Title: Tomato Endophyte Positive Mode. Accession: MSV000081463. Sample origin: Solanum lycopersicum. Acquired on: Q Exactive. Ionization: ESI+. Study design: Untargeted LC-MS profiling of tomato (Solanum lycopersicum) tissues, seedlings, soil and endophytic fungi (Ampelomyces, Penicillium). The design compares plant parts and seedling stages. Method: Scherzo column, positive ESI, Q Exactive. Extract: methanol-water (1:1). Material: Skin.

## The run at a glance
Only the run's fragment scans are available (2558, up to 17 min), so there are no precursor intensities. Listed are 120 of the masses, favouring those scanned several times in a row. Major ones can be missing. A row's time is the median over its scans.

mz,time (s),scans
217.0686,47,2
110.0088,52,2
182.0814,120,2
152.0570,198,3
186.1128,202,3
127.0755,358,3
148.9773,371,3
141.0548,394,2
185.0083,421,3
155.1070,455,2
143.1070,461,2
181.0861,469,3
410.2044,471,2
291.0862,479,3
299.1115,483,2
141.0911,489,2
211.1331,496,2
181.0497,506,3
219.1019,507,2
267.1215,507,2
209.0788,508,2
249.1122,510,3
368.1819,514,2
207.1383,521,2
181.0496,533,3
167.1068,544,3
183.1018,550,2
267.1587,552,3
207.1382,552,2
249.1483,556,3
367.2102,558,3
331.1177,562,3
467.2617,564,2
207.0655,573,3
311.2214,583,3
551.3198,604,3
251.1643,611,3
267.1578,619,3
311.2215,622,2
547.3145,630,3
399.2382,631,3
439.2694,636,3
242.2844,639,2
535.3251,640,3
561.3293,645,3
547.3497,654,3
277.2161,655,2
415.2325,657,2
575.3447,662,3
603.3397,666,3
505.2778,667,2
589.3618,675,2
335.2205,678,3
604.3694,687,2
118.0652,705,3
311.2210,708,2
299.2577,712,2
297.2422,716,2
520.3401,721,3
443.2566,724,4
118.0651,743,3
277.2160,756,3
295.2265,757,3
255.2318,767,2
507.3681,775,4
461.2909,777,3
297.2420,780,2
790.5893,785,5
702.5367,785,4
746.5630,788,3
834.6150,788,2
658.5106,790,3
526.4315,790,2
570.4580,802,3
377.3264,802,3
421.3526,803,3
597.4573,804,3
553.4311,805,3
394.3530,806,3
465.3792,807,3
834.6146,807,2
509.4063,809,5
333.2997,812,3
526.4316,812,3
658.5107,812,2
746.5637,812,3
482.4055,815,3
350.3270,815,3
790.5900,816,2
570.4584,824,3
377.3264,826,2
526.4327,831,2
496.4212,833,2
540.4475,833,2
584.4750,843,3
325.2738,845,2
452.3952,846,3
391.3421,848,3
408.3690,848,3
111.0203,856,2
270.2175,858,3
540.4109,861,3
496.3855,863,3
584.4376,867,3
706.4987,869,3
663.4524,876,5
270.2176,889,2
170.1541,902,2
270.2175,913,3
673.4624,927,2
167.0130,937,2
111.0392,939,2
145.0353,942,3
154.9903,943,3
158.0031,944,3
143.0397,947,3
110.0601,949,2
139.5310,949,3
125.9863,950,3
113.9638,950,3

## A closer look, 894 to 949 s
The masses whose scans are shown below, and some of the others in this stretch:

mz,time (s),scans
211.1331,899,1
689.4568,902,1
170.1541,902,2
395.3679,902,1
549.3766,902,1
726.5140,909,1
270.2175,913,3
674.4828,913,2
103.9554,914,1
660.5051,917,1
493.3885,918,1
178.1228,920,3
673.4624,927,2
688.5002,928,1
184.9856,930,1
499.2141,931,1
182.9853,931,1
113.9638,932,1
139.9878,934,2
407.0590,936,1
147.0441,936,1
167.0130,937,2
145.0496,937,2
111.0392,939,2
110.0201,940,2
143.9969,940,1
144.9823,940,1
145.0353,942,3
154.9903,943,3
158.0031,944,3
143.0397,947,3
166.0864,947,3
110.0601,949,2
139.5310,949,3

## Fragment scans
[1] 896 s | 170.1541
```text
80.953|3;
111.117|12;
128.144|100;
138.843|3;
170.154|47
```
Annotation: Likely formula C10H19NO ([M+H]+, ion C10H20NO+).
Peak assignments: 170.154 = C10H20NO+ (precursor); 128.144 = C8H18N+; 111.117 = C8H15+
Structure candidates for C10H19NO [M+H]+, most likely first: 1-(4-propan-2-ylpiperidin-1-yl)ethanone, CC(=O)N1CCC(C(C)C)CC1: 0.08; 1-(azonan-1-yl)ethanone, CC(=O)N1CCCCCCCC1: 0.04; not listed: 0.88

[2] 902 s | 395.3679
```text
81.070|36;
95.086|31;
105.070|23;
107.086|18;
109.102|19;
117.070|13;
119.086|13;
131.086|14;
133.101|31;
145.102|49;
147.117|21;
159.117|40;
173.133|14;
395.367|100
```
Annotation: Likely formula C29H50O2 ([M+H-2H2O]+, ion C29H47+).
Peak assignments: 395.367 = C29H47+ (precursor); 173.133 = C13H17+; 159.117 = C12H15+; 147.117 = C11H15+; 145.102 = C11H13+; 133.101 = C10H13+; 131.086 = C10H11+; 119.086 = C9H11+; 117.070 = C9H9+; 109.102 = C8H13+; 107.086 = C8H11+; 105.070 = C8H9+; 95.086 = C7H11+; 81.070 = C6H9+

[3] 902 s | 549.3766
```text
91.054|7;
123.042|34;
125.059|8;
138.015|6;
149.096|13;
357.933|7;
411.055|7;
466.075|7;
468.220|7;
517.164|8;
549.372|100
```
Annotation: Fragments with one fitting formula: 91.054 C7H7+. Commonly read as 91.054 (benzyl or tropylium), though other structures fit. Tentative formulas, best first: C30H54NaO7+, score 0.09. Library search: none.

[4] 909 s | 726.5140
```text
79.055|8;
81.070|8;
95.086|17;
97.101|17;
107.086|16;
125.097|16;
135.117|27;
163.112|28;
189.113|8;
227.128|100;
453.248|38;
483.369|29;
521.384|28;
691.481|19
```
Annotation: Likely formula C40H68O10 ([M+NH4]+, ion C40H72NO10+). This scan alone may not settle the call.
Peak assignments: 691.481 = C40H67O9+; 521.384 = C31H53O6+; 483.369 = C28H51O6+; 453.248 = C24H37O8+; 227.128 = C12H19O4+; 189.113 = C9H17O4+; 163.112 = C11H15O+; 135.117 = C10H15+; 125.097 = C8H13O+; 107.086 = C8H11+; 97.101 = C7H13+; 95.086 = C7H11+; 81.070 = C6H9+; 79.055 = C6H7+

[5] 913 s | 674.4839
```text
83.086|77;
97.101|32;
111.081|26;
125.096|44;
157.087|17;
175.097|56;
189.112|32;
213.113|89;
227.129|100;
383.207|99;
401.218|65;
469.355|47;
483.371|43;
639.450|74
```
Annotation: Ion formula probably C36H68NO10+.
Peak assignments: 639.450 = C36H63O9+; 483.371 = C28H51O6+; 469.355 = C27H49O6+; 401.218 = C20H33O8+; 227.129 = C12H19O4+; 213.113 = C11H17O4+; 189.112 = C9H17O4+; 175.097 = C8H15O4+; 157.087 = C8H13O3+; 125.096 = C8H13O+; 111.081 = C7H11O+; 97.101 = C7H13+; 83.086 = C6H11+

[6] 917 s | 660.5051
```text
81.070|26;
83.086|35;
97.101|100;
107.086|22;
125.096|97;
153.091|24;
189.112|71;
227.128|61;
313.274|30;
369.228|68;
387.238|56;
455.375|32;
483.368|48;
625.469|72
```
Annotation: Ion formula probably C36H70NO9+.
Peak assignments: 625.469 = C36H65O8+; 483.368 = C28H51O6+; 455.375 = C27H51O5+; 387.238 = C20H35O7+; 313.274 = C19H37O3+; 227.128 = C12H19O4+; 189.112 = C9H17O4+; 153.091 = C9H13O2+; 125.096 = C8H13O+; 107.086 = C8H11+; 97.101 = C7H13+; 83.086 = C6H11+; 81.070 = C6H9+

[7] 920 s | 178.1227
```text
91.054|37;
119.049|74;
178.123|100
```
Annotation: The ion is C11H16NO+.
Peak assignments: 178.123 = C11H16NO+ (precursor); 119.049 = C8H7O+; 91.054 = C7H7+
Structure candidates for C11H16NO [M]+, most likely first: trimethyl(phenacyl)azanium, C[N+](C)(C)CC(=O)c1ccccc1: 0.28; (2-formylphenyl)methyl-trimethylazanium, C[N+](C)(C)Cc1ccccc1C=O: 0.18; [(E)-2-(4-hydroxyphenyl)ethenyl]-trimethylazanium, C[N+](C)(C)C=Cc1ccc(O)cc1: 0.13; trimethyl-(4-methylbenzoyl)azanium, Cc1ccc(C(=O)[N+](C)(C)C)cc1: 0.05; not listed: 0.36

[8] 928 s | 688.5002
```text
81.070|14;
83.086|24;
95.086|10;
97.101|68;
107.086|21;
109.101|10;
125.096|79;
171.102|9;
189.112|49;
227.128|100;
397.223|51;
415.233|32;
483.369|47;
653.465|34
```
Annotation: Ion formula probably C37H70NO10+.
Peak assignments: 653.465 = C37H65O9+; 483.369 = C28H51O6+; 415.233 = C21H35O8+; 227.128 = C12H19O4+; 189.112 = C9H17O4+; 171.102 = C9H15O3+; 125.096 = C8H13O+; 109.101 = C8H13+; 107.086 = C8H11+; 97.101 = C7H13+; 95.086 = C7H11+; 83.086 = C6H11+; 81.070 = C6H9+

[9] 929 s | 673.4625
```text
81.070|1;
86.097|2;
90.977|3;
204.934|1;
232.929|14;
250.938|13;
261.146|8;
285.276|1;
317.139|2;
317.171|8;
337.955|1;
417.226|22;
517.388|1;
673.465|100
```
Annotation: Fragments with one fitting formula: 86.097 C5H12N+, 81.070 C6H9+. No confident formula. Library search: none.

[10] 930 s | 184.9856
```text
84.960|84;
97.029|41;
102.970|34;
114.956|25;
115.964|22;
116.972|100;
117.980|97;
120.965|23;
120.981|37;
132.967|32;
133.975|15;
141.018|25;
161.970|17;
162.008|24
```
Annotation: Likely inorganic or metal-containing ion.

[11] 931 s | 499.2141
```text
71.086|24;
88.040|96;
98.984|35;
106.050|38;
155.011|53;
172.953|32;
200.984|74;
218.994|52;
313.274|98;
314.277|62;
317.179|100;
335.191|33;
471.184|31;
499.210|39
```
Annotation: Mass differences fit C2H4 to 471.184. Fragments with one fitting formula: 106.050 C3H8NO3+, 88.040 C3H6NO2+, 71.086 C5H11+. No confident formula. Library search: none.

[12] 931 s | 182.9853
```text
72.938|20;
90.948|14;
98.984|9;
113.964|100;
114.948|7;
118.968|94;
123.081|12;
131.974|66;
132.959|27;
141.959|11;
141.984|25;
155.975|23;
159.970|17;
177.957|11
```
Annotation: Likely inorganic or metal-containing ion.

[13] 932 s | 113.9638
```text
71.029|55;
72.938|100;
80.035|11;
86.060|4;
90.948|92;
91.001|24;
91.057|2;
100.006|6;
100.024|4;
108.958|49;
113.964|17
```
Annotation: Reads as iron adduct ion (FeC2H4NO+).

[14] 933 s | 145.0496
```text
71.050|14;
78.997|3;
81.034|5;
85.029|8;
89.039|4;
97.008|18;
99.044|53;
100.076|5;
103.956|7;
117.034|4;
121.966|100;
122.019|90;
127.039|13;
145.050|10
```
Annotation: The ion is C6H9O4+. Much of the strong signal is not assigned to this ion.

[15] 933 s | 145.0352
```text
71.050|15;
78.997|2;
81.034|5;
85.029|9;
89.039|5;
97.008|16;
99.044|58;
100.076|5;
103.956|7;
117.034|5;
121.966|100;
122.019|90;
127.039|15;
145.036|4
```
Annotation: Fragments with one fitting formula: 99.044 C5H7O2+, 85.029 C4H5O2+. No confident formula. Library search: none.

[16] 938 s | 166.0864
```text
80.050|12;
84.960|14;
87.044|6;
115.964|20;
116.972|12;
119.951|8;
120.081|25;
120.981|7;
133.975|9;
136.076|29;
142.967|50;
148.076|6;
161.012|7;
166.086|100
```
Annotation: The ion is C9H12NO2+.

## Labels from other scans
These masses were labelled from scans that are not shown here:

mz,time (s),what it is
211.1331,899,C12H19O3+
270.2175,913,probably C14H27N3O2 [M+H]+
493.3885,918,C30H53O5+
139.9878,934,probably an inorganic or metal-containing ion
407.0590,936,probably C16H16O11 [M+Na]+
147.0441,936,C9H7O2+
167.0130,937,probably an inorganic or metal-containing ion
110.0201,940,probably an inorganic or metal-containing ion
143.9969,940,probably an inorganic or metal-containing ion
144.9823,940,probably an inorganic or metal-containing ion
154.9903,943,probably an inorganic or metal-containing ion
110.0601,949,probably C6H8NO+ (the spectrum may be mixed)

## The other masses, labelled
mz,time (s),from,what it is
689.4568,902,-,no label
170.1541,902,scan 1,probably C10H19NO [M+H]+
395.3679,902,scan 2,probably C29H50O2 [M+H-2H2O]+
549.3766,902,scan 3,no label
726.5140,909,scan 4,probably C40H68O10 [M+NH4]+
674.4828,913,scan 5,tentatively C36H68NO10+
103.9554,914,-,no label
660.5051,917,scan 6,tentatively C36H70NO9+
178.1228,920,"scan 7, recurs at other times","C11H16NO+ (perhaps background, or a peak's tail)"
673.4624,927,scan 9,no label
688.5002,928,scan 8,tentatively C37H70NO10+
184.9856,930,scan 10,probably an inorganic or metal-containing ion
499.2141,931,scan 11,no label
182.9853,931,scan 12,probably an inorganic or metal-containing ion
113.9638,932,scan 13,probably an iron adduct ion
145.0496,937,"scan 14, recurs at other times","probably C6H9O4+ (the spectrum may be mixed) (perhaps background, or a peak's tail)"
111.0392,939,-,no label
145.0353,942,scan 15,no label
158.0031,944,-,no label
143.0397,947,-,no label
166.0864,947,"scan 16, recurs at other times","probably C9H12NO2+ (perhaps background, or a peak's tail)"
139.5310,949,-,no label